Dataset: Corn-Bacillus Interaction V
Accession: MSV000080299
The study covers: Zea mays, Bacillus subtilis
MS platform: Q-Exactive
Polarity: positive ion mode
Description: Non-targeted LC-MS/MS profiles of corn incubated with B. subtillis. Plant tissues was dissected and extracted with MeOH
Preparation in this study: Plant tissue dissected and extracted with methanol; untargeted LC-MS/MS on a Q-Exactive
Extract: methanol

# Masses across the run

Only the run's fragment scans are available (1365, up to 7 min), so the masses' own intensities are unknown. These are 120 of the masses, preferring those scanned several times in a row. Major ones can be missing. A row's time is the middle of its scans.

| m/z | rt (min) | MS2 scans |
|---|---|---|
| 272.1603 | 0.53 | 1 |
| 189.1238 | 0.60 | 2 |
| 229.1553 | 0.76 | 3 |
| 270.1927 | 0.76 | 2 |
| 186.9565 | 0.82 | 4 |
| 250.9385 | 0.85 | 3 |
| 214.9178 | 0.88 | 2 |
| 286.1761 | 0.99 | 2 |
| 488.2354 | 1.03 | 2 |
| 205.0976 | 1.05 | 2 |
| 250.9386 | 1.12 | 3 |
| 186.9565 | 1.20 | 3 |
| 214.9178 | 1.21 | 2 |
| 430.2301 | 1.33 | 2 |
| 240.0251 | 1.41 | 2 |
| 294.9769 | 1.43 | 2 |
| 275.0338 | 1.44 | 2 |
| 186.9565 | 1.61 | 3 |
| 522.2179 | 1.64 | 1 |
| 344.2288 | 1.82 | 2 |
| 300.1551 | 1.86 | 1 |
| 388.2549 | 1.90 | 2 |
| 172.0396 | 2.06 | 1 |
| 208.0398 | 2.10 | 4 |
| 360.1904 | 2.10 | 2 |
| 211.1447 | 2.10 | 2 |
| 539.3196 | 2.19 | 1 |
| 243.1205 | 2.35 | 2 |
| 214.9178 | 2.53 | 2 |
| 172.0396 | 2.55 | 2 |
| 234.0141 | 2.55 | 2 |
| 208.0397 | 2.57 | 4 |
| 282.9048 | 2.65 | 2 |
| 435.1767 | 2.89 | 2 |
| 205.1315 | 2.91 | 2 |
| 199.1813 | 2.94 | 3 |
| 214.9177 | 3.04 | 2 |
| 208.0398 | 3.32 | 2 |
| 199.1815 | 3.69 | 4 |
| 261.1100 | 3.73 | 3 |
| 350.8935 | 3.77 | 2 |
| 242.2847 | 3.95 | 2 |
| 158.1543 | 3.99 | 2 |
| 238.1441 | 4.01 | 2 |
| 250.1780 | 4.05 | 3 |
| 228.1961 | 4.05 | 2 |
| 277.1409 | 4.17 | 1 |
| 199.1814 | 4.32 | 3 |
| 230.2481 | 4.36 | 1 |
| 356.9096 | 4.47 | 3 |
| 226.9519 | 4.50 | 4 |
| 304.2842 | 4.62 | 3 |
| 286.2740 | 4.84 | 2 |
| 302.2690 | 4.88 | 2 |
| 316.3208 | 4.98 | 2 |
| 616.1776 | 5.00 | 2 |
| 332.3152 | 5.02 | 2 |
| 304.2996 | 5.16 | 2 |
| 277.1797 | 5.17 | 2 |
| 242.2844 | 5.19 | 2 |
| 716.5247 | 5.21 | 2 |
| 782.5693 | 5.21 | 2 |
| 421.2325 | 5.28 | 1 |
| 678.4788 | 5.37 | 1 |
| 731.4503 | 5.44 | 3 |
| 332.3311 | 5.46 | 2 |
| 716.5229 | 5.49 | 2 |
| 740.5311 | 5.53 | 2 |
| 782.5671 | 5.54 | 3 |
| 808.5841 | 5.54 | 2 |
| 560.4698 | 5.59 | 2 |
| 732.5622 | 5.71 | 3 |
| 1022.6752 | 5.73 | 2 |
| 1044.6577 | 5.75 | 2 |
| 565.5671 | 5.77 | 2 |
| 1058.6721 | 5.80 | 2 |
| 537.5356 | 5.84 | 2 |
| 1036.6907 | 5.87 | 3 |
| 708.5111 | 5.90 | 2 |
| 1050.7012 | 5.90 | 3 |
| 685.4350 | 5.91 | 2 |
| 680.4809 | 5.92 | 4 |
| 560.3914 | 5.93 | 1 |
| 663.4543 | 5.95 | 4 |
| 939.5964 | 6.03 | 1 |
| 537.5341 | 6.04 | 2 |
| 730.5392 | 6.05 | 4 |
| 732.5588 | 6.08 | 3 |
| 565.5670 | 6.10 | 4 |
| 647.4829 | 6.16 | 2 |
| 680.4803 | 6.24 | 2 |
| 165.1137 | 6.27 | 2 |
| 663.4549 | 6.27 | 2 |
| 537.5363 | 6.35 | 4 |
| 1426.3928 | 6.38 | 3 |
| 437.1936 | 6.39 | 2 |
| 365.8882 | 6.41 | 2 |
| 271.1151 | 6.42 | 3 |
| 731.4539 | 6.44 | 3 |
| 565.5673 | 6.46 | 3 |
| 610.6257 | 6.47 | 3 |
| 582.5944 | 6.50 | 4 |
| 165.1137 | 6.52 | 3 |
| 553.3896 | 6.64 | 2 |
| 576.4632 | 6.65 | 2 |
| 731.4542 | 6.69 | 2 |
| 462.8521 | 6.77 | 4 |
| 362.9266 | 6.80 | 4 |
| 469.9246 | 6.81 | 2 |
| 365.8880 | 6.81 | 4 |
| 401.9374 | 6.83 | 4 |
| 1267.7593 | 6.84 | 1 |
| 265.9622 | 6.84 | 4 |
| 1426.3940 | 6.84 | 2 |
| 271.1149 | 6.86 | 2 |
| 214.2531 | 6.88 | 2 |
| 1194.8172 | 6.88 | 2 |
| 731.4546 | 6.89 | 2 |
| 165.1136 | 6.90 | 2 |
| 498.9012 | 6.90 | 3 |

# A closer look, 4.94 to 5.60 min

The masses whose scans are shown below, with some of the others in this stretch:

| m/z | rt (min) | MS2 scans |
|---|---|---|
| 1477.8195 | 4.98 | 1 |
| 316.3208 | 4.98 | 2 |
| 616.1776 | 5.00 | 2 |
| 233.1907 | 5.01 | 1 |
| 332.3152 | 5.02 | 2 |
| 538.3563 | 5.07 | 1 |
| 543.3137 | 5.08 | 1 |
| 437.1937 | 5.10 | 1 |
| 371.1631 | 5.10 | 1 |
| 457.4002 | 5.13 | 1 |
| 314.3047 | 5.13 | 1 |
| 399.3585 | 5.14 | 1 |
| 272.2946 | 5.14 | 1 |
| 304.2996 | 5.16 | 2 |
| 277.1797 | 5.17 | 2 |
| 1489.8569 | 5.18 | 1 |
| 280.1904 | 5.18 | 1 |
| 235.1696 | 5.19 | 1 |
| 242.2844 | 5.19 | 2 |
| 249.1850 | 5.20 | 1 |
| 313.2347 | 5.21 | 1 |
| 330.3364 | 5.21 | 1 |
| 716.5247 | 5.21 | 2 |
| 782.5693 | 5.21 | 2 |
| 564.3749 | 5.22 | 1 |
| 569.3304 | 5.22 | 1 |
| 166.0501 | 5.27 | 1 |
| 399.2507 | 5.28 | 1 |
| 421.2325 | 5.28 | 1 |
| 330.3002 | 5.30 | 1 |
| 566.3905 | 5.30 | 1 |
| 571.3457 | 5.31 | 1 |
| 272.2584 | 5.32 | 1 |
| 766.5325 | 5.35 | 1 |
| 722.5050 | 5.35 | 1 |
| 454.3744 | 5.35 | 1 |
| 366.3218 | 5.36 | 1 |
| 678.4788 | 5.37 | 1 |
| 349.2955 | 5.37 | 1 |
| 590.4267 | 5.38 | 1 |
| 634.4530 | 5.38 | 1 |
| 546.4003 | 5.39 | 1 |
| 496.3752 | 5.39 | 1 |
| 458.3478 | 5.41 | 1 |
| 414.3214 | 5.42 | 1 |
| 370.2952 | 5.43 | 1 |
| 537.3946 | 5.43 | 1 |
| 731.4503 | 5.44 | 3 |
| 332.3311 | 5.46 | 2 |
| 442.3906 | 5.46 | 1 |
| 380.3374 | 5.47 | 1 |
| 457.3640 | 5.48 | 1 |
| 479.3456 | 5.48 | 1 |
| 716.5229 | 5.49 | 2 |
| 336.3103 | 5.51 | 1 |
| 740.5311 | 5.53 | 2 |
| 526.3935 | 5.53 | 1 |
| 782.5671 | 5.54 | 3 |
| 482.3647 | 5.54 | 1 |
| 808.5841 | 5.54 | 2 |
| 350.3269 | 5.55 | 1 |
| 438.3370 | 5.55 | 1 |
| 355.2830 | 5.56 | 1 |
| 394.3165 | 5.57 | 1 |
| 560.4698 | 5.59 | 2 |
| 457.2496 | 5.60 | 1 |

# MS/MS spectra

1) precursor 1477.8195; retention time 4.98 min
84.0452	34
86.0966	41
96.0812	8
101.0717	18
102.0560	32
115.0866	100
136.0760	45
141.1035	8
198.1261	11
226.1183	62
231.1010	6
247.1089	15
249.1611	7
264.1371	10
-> Ion C73H113N12O20+, likely [M+H]+ of C73H112N12O20; structure open. Class: Peptidomimetics.
Peaks: 231.1010 = C14H15O3+; 226.1183 = C10H16N3O3+; 136.0760 = C8H10NO+; 115.0866 = C5H11N2O+; 101.0717 = C4H9N2O+; 96.0812 = C6H10N+; 86.0966 = C5H12N+; 84.0452 = C4H6NO+

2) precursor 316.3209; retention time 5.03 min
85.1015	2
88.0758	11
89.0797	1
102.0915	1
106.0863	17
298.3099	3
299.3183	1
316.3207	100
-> The ion is C19H42NO2+.
Peaks: 316.3207 = precursor; 298.3099 = C19H40NO+ (loss of H2O); 85.1015 = C6H13+

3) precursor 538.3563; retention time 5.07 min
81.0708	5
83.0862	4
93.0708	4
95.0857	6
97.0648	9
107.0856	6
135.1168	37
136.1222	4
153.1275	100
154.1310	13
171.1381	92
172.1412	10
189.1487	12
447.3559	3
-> Small ions: 171.1381 C10H19O2+, 153.1275 C10H17O+, 135.1168 C10H15+, 107.0856 C8H11+, 97.0648 C6H9O+, 95.0857 C7H11+. Candidate ion formulas, none certain: C30H52NO5S+ 0.36.

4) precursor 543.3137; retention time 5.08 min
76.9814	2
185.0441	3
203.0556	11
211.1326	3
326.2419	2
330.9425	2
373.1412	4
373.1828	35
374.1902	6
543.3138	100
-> Ion C26H48NaO10+, likely [M+Na]+ of C26H48O10; structure open. Class: Fatty Acyls.
Peaks: 543.3138 = precursor; 373.1828 = C16H30NaO8+; 211.1326 = C12H19O3+; 203.0556 = C8H11O6+; 185.0441 = C8H9O5+
Structure candidates for C26H48O10 [M+Na]+, most likely first: CCCCCCCC(CC(=O)O)OC(=O)CC(CCCCCCC)OC1OC(CO)C(O)C(O)C1O (in silico): 0.18; something else: 0.82

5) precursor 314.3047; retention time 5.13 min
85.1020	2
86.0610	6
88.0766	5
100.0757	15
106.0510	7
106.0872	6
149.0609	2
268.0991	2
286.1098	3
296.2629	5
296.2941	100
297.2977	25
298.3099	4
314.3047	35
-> Tentative composition C19H40NO2+. This ion alone may not settle the call.
Peaks: 314.3047 = precursor; 296.2941 = C19H38NO+ (loss of H2O); 106.0872 = C4H12NO2+; 100.0757 = C5H10NO+; 88.0766 = C4H10NO+; 86.0610 = C4H8NO+

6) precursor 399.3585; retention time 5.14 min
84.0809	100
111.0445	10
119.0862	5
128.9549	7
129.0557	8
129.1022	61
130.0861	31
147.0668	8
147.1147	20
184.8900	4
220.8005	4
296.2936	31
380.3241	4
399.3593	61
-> Lys-C17:0, C23H46N2O3, [M+H]+, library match (level 2). SMILES CCCCCCCCCCCCCCCCC(=O)NC(CCCCN)C(=O)O Branching and double-bond position are not determined by this spectrum.
Peaks: 399.3593 = precursor; 130.0861 = C6H12NO2+; 129.1022 = C6H13N2O+; 84.0809 = C5H10N+

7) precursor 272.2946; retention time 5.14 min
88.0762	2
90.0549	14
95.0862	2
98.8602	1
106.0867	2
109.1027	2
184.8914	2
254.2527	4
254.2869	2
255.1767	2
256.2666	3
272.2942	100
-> Tentative composition C17H38NO+. A better scan would help confirm this.

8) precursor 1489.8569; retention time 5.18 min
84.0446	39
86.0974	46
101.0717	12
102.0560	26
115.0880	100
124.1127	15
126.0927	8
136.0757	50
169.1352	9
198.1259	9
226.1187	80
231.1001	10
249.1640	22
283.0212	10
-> The ion is C75H117N12O19+. Class: Peptidomimetics.
Peaks: 249.1640 = C19H21+; 226.1187 = C10H16N3O3+; 136.0757 = C8H10NO+; 124.1127 = C8H14N+; 101.0717 = C4H9N2O+; 86.0974 = C5H12N+; 84.0446 = C4H6NO+

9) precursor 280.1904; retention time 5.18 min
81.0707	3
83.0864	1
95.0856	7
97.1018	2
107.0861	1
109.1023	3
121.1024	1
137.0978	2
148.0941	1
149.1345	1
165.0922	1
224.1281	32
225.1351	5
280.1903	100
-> The ion is C16H26NO3+.
Peaks: 280.1903 = precursor; 225.1351 = C12H19NO3+•; 224.1281 = C12H18NO3+ (loss of C4H8); 97.1018 = C7H13+; 95.0856 = C7H11+; 81.0707 = C6H9+

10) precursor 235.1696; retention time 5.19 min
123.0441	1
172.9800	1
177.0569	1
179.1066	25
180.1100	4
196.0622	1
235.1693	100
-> [M+H]+ of C15H22O2: 3,5-Ditert-butyl-4-hydroxybenzaldehyde, CC(C)(C)c1cc(C=O)cc(C(C)(C)C)c1O.
Peaks: 235.1693 = precursor; 179.1066 = C11H15O2+ (piece *c1cc(C=O)cc(C(C)(C)C)c1O); 123.0441 = C7H7O2+
Structure candidates for C15H22O2 [M+H]+, most likely first: 3,5-Ditert-butyl-4-hydroxybenzaldehyde, CC(C)(C)c1cc(C=O)cc(C(C)(C)C)c1O: 0.91; 3,5-Di-tert-butylsalicylaldehyde, CC(C)(C)c1cc(C=O)c(O)c(C(C)(C)C)c1: 0.05; something else: 0.04

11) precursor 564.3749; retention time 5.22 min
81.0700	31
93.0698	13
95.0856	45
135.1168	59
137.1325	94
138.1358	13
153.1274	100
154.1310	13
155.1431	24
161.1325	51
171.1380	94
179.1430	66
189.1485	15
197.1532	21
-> Ion C28H54NO10+, likely [M+NH4]+ of C28H50O10; structure open. Class: Fatty Acyls.
Peaks: 197.1532 = C12H21O2+; 189.1485 = C10H21O3+; 179.1430 = C12H19O+; 171.1380 = C10H19O2+; 161.1325 = C12H17+; 155.1431 = C10H19O+; 153.1274 = C10H17O+; 137.1325 = C10H17+; 135.1168 = C10H15+; 95.0856 = C7H11+; 93.0698 = C7H9+; 81.0700 = C6H9+

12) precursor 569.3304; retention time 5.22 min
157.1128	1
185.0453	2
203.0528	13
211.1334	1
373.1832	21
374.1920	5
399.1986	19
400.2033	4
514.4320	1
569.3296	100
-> Comes out with scan 11, and together they fit one molecule, C28H50O10, as [M+NH4]+ there and [M+Na]+ here. That would make the ion C28H50NaO10+.
Peaks: 569.3296 = precursor; 399.1986 = C18H32NaO8+; 373.1832 = C16H30NaO8+; 211.1334 = C12H19O3+; 203.0528 = C6H12NaO6+; 185.0453 = C8H9O5+

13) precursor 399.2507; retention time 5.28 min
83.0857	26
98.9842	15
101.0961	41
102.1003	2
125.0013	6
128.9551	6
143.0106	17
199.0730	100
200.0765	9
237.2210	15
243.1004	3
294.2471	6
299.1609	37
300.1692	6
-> [M+H]+ of C18H39O7P. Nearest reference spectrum Tri(butoxyethyl)phosphate, C(C)CCOCCOP(=O)(OCCOCCCC)OCCOCCCC; the fit is partial, so an isomer is as likely. Compound class: Organic acids and derivatives > Organic phosphoric acids and derivatives.
Peaks: 299.1609 = C12H28O6P+; 199.0730 = C6H16O5P+; 143.0106 = C2H8O5P+; 101.0961 = C6H13O+; 98.9842 = H4O4P+; 83.0857 = C6H11+

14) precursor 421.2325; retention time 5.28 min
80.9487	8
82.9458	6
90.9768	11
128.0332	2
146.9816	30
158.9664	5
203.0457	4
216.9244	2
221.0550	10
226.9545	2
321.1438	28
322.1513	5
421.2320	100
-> Appears at about the same time as scan 13, and the two masses fit one molecule, C18H39O7P, as [M+H]+ there and [M+Na]+ here. Tri(butoxyethyl)phosphate, CCCCOCCOP(=O)(OCCOCCCC)OCCOCCCC or a close isomer (C18H39O7P, [M+Na]+). Class: Organic phosphoric acids and derivatives. A better scan would help confirm this.
Peaks: 421.2320 = precursor; 321.1438 = C12H27NaO6P+; 221.0550 = C6H15NaO5P+; 146.9816 = C2H5NaO4P+
Structure candidates for C18H39O7P [M+Na]+, most likely first: Tri(butoxyethyl)phosphate, CCCCOCCOP(=O)(OCCOCCCC)OCCOCCCC: 0.47; something else: 0.53

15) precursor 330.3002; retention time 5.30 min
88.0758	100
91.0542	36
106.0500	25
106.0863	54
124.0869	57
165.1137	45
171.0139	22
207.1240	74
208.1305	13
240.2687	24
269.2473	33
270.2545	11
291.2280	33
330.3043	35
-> Tentative composition C19H40NO3+.
Peaks: 330.3043 = precursor; 269.2473 = C17H33O2+ (loss of C2H7NO); 240.2687 = C16H34N+ (loss of C3H6O3); 106.0863 = C4H12NO2+; 106.0500 = C3H8NO3+; 91.0542 = C7H7+; 88.0758 = C4H10NO+
Structure candidates for C19H39NO3 [M+H]+, most likely first: N,N-bis(2-hydroxyethyl)pentadecanamide, CCCCCCCCCCCCCCC(=O)N(CCO)CCO: 0.37; something else: 0.63

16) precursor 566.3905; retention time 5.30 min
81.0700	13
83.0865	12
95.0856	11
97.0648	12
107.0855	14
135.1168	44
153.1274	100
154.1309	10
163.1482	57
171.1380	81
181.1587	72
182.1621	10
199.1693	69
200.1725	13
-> Ion C28H56NO10+, likely [M+NH4]+ of C28H52O10; structure open. Class: Fatty Acyls.
Peaks: 199.1693 = C12H23O2+; 181.1587 = C12H21O+; 171.1380 = C10H19O2+; 163.1482 = C12H19+; 153.1274 = C10H17O+; 135.1168 = C10H15+; 107.0855 = C8H11+; 97.0648 = C6H9O+; 95.0856 = C7H11+; 83.0865 = C6H11+; 81.0700 = C6H9+
Structure candidates for C28H52O10 [M+NH4]+, most likely first: CCCCCCCCCC(CC(=O)O)OC(=O)CC(CCCCCCC)OC1OC(CO)C(O)C(O)C1O (in silico): 0.09; CCCCCCCCCC(CC(=O)OC(CCCCCCC)CC(=O)O)OC1OC(CO)C(O)C(O)C1O (in silico): 0.06; something else: 0.85

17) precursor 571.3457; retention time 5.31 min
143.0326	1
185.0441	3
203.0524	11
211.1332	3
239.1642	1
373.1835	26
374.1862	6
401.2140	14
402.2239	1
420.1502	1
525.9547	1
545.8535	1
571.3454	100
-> Comes out with scan 16, and the two masses fit one molecule, C28H52O10, as [M+NH4]+ there and [M+Na]+ here. That would make the ion C28H52NaO10+.
Peaks: 571.3454 = precursor; 401.2140 = C18H34NaO8+; 373.1835 = C16H30NaO8+; 239.1642 = C14H23O3+; 211.1332 = C12H19O3+; 203.0524 = C6H12NaO6+; 185.0441 = C8H9O5+
Structure candidates for C28H52O10 [M+Na]+, most likely first: CCCCCCCCCC(CC(=O)O)OC(=O)CC(CCCCCCC)OC1OC(CO)C(O)C(O)C1O (in silico): 0.13; CCCCCCCCCC(CC(=O)OC(CCCCCCC)CC(=O)O)OC1OC(CO)C(O)C(O)C1O (in silico): 0.06; something else: 0.81

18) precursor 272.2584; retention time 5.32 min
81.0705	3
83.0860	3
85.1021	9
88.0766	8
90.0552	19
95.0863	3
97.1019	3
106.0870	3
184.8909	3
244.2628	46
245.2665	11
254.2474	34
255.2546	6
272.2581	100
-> The ion is C16H34NO2+.
Peaks: 272.2581 = precursor; 254.2474 = C16H32NO+ (loss of H2O); 244.2628 = C15H34NO+ (loss of CO); 106.0870 = C4H12NO2+; 97.1019 = C7H13+; 95.0863 = C7H11+; 90.0552 = C3H8NO2+; 88.0766 = C4H10NO+; 85.1021 = C6H13+; 83.0860 = C6H11+; 81.0705 = C6H9+

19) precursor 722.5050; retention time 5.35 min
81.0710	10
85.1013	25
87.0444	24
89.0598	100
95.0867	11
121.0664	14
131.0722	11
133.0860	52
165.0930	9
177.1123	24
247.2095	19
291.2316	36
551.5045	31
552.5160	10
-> Tentatively CCCCCCCCCc1ccc(OCCOCCOCCOCCOCCOCCOCCOCCOCCOCCOCCO)cc1 or a related isomer (C37H68O12, [M+NH4]+). Class: Phenol ethers.
Peaks: 551.5045 = C35H67O4+; 291.2316 = C19H31O2+; 177.1123 = C8H17O4+; 133.0860 = C6H13O3+; 89.0598 = C4H9O2+; 87.0444 = C4H7O2+; 85.1013 = C6H13+
Structure candidates for C37H68O12 [M+NH4]+, most likely first: CCCCCCCCCc1ccc(OCCOCCOCCOCCOCCOCCOCCOCCOCCOCCOCCO)cc1: 0.37; CCCCCCC(C)(C)c1ccc(OCCOCCOCCOCCOCCOCCOCCOCCOCCOCCOCCO)cc1: 0.11; CCC(C)CCC(CC)c1ccc(OCCOCCOCCOCCOCCOCCOCCOCCOCCOCCOCCO)cc1: 0.06; something else: 0.46

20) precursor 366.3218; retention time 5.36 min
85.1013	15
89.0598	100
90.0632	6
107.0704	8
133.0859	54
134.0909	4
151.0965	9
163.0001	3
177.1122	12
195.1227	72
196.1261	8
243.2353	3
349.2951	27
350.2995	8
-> Ion C19H44NO5+, likely [M+NH4]+ of C19H40O5; structure open. Class: Organooxygen compounds.
Peaks: 349.2951 = C19H41O5+ (loss of NH3); 195.1227 = C8H19O5+; 151.0965 = C6H15O4+; 107.0704 = C4H11O3+; 85.1013 = C6H13+
Structure candidates for C19H40O5 [M+NH4]+, most likely first: 2-[2-[2-(2-undecoxyethoxy)ethoxy]ethoxy]ethanol, CCCCCCCCCCCOCCOCCOCCOCCO: 0.49; something else: 0.51

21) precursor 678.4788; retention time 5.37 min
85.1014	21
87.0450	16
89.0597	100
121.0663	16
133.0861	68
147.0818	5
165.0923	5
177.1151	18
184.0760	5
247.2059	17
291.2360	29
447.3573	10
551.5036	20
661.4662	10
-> Tentatively CCCCCCCCCc1ccc(OCCOCCOCCOCCOCCOCCOCCOCCOCCOCCO)cc1 or a related isomer (C35H64O11, [M+NH4]+).
Peaks: 247.2059 = C17H27O+; 184.0760 = C12H10NO+; 177.1151 = C11H15NO+•; 133.0861 = C6H13O3+; 89.0597 = C4H9O2+; 87.0450 = C4H7O2+; 85.1014 = C6H13+
Structure candidates for C35H64O11 [M+NH4]+, most likely first: CCCCCCCCCc1ccc(OCCOCCOCCOCCOCCOCCOCCOCCOCCOCCO)cc1: 0.17; CCCCCCC(C)(C)c1ccc(OCCOCCOCCOCCOCCOCCOCCOCCOCCOCCO)cc1: 0.14; CC(C)CC(C)CC(C)c1ccc(OCCOCCOCCOCCOCCOCCOCCOCCOCCOCCO)cc1: 0.06; something else: 0.63

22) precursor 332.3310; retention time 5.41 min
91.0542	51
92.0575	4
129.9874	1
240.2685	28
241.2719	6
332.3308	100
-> Benzyl-dimethyl-tetradecylammonium, CCCCCCCCCCCCCC[N+](C)(C)Cc1ccccc1 or a close isomer (C23H42N, [M]+). Class: Benzene and substituted derivatives.
Peaks: 332.3308 = precursor; 240.2685 = C16H34N+ (loss of C7H8); 91.0542 = C7H7+

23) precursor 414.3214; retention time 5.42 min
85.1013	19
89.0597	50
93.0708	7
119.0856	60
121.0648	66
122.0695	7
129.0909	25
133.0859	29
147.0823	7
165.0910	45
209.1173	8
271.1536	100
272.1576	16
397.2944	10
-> Ion C23H44NO5+, likely [M+NH4]+ of C23H40O5; structure open.
Peaks: 397.2944 = C23H41O5+ (loss of NH3); 271.1536 = C14H23O5+; 209.1173 = C12H17O3+; 165.0910 = C10H13O2+; 129.0909 = C7H13O2+; 121.0648 = C8H9O+; 119.0856 = C9H11+; 93.0708 = C7H9+; 85.1013 = C6H13+
Structure candidates for C23H40O5 [M+NH4]+, most likely first: nonoxynol 4, CCCCCCCCCc1ccc(OCCOCCOCCOCCO)cc1: 0.08; CCCCCCC(C)(C)c1ccc(OCCOCCOCCOCCO)cc1: 0.05; something else: 0.87

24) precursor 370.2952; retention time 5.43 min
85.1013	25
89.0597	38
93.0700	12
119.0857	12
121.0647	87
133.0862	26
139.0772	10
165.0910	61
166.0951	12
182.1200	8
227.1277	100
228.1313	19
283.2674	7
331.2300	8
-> Ion C21H40NO4+, likely [M+NH4]+ of C21H36O4; structure open. Class: Phenol ethers.
Peaks: 227.1277 = C12H19O4+; 165.0910 = C10H13O2+; 121.0647 = C8H9O+; 119.0857 = C9H11+; 93.0700 = C7H9+; 85.1013 = C6H13+
Structure candidates for C21H36O4 [M+NH4]+, most likely first: CCCCCCC(C)(C)c1ccc(OCCOCCOCCO)cc1: 0.29; something else: 0.71

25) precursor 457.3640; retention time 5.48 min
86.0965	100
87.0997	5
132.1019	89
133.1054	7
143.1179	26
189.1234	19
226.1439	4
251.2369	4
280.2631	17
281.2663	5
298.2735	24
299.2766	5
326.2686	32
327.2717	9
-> Ion C25H49N2O5+, likely [M+H]+ of C25H48N2O5; structure open. Class: Carboxylic acids and derivatives.
Peaks: 326.2686 = C19H36NO3+; 298.2735 = C18H36NO2+; 280.2631 = C18H34NO+; 226.1439 = C12H20NO3+; 189.1234 = C8H17N2O3+; 143.1179 = C7H15N2O+; 132.1019 = C6H14NO2+; 86.0965 = C5H12N+

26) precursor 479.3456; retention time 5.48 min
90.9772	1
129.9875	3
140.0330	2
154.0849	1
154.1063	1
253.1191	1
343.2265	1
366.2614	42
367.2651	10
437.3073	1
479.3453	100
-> Comes out with scan 25, and together they fit one molecule, C25H48N2O5, as [M+H]+ there and [M+Na]+ here. That would make the ion C25H48N2NaO5+.
Peaks: 479.3453 = precursor; 366.2614 = C19H37NNaO4+

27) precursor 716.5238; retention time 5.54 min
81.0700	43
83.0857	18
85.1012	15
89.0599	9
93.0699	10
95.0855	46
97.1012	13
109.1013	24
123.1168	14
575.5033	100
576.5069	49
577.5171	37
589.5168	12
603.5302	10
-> phosphatidylethanolamine; PE 34:2; C39H74NO8P; [M+H]+. Only the total of carbons and double bonds is known.
Peaks: 575.5033 = C37H67O4+; 123.1168 = C9H15+; 109.1013 = C8H13+; 97.1012 = C7H13+; 95.0855 = C7H11+; 93.0699 = C7H9+; 85.1012 = C6H13+; 83.0857 = C6H11+; 81.0700 = C6H9+

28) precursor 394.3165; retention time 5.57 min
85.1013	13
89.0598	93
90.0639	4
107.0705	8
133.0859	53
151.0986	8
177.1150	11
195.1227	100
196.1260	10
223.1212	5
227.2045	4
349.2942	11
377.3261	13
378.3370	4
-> Ion C20H44NO6+, likely [M+NH4]+ of C20H40O6; structure open. Class: Carboxylic acids and derivatives.
Peaks: 349.2942 = C19H41O5+ (loss of CH3NO); 195.1227 = C8H19O5+; 177.1150 = C11H15NO+•; 133.0859 = C6H13O3+; 107.0705 = C4H11O3+; 89.0598 = C4H9O2+; 85.1013 = C6H13+
Structure candidates for C20H40O6 [M+NH4]+, most likely first: CCCCCCCCCCCOCCOCCOCCOCCOC=O (in silico): 0.11; CCCCCCCCC=COCCOCCOCCOCCOCCO (in silico): 0.03; something else: 0.86

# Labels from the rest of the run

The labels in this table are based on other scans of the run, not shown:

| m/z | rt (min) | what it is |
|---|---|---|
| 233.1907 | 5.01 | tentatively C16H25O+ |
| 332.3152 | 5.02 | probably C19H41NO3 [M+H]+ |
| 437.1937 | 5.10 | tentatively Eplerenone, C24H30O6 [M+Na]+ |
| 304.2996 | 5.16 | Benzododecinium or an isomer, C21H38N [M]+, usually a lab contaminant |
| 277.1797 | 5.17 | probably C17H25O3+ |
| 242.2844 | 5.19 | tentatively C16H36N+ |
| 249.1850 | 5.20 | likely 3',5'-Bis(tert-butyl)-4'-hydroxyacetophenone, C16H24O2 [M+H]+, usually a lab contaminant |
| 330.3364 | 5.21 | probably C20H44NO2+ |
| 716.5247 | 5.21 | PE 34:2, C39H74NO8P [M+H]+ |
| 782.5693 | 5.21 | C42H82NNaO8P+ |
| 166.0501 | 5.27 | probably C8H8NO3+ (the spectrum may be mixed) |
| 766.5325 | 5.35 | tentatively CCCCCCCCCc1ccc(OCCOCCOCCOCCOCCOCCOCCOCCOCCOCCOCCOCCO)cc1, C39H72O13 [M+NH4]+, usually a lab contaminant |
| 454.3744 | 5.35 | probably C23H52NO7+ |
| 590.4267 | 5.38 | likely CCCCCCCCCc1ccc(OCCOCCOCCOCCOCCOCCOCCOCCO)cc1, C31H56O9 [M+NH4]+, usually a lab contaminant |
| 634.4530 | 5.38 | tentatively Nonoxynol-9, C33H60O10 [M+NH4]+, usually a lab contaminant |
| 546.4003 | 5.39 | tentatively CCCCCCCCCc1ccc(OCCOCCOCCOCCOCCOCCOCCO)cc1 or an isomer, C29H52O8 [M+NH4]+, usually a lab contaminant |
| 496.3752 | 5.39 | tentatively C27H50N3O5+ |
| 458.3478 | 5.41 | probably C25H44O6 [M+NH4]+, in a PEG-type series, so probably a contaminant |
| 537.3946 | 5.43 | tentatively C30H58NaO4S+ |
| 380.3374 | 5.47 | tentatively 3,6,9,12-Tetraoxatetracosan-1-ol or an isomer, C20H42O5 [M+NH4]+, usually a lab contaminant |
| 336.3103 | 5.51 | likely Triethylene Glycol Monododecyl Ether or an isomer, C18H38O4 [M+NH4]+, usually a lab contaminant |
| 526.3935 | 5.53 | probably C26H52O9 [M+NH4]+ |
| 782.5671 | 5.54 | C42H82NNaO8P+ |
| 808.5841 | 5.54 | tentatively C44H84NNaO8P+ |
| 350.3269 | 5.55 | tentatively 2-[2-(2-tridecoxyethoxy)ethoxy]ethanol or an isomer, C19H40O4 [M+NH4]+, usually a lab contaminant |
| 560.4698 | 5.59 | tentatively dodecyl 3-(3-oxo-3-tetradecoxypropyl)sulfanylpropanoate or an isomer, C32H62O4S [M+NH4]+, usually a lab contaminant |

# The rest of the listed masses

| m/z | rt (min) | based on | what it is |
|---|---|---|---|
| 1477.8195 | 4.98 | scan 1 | probably C73H112N12O20 [M+H]+ |
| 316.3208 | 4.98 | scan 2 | C19H42NO2+ |
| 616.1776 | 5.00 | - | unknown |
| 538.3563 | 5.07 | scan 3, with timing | probably [M+NH4]+ of the molecule that gives 543.3137 (C26H48O10) |
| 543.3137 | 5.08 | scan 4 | probably C26H48O10 [M+Na]+ |
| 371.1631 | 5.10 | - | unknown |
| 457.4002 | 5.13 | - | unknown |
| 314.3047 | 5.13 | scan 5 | tentatively C19H40NO2+ |
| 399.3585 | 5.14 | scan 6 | putatively Lys-C17:0 or an isomer, C23H46N2O3 [M+H]+ |
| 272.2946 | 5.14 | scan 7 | tentatively C17H38NO+ |
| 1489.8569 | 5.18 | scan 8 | C75H117N12O19+ |
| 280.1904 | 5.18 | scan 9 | C16H26NO3+ |
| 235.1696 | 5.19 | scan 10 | 3,5-Ditert-butyl-4-hydroxybenzaldehyde, C15H22O2 [M+H]+, usually a lab contaminant |
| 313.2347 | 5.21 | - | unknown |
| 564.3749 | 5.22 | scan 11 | probably C28H50O10 [M+NH4]+ |
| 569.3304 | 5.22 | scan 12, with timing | probably [M+Na]+ of the molecule that gives 564.3749 (C28H50O10) |
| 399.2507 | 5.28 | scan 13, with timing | probably [M+H]+ of the molecule that gives 421.2325 (likely Tri(butoxyethyl)phosphate or an isomer), usually a lab contaminant |
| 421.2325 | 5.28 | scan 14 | likely Tri(butoxyethyl)phosphate or an isomer, C18H39O7P [M+Na]+, usually a lab contaminant |
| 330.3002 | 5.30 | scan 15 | tentatively C19H40NO3+ |
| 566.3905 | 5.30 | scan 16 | probably C28H52O10 [M+NH4]+ |
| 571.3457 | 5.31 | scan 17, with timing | probably [M+Na]+ of the molecule that gives 566.3905 (C28H52O10) |
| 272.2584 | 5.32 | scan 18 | C16H34NO2+ |
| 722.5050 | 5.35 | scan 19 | tentatively CCCCCCCCCc1ccc(OCCOCCOCCOCCOCCOCCOCCOCCOCCOCCOCCO)cc1 or an isomer, C37H68O12 [M+NH4]+, usually a lab contaminant |
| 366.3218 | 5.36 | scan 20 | probably C19H40O5 [M+NH4]+ |
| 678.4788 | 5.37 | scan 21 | tentatively CCCCCCCCCc1ccc(OCCOCCOCCOCCOCCOCCOCCOCCOCCOCCO)cc1 or an isomer, C35H64O11 [M+NH4]+, usually a lab contaminant |
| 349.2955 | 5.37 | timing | probably [M+H]+ of the molecule that gives 366.3218 (C19H40O5) |
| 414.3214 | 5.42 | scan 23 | probably C23H40O5 [M+NH4]+, in a PEG-type series, so probably a contaminant |
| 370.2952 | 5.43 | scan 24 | probably C21H36O4 [M+NH4]+, in a PEG-type series, so probably a contaminant |
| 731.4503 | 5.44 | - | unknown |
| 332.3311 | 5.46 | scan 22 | Benzyl-dimethyl-tetradecylammonium or an isomer, C23H42N [M]+, usually a lab contaminant |
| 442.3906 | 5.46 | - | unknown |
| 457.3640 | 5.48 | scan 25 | probably C25H48N2O5 [M+H]+ |
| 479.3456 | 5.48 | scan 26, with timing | probably [M+Na]+ of the molecule that gives 457.3640 (C25H48N2O5) |
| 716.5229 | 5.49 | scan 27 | PE 34:2, C39H74NO8P [M+H]+ |
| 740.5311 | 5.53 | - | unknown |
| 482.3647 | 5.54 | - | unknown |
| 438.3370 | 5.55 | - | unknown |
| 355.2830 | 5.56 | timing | probably [M+Na]+ of the molecule that gives 350.3269 (tentatively 2-[2-(2-tridecoxyethoxy)ethoxy]ethanol or an isomer), usually a lab contaminant |
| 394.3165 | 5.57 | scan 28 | probably C20H40O6 [M+NH4]+ |
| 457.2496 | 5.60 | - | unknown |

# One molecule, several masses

- At 5.08 min, 2 masses probably come from one molecule, C26H48O10: 543.3137 [M+Na]+ and 538.3563 [M+NH4]+.
- At 5.22 min, 2 masses probably come from one molecule, C28H50O10: 564.3749 [M+NH4]+ and 569.3304 [M+Na]+.
- At 5.28 min, 2 masses probably come from one molecule, likely Tri(butoxyethyl)phosphate or an isomer (C18H39O7P), usually a lab contaminant: 421.2325 [M+Na]+ and 399.2507 [M+H]+.
- At 5.30 min, 2 masses probably come from one molecule, C28H52O10: 566.3905 [M+NH4]+ and 571.3457 [M+Na]+.
- At 5.36 min, 2 masses probably come from one molecule, C19H40O5: 366.3218 [M+NH4]+ and 349.2955 [M+H]+.
- At 5.48 min, 2 masses probably come from one molecule, C25H48N2O5: 457.3640 [M+H]+ and 479.3456 [M+Na]+.
- At 5.55 min, 2 masses probably come from one molecule, tentatively 2-[2-(2-tridecoxyethoxy)ethoxy]ethanol or an isomer (C19H40O4), usually a lab contaminant: 350.3269 [M+NH4]+ and 355.2830 [M+Na]+.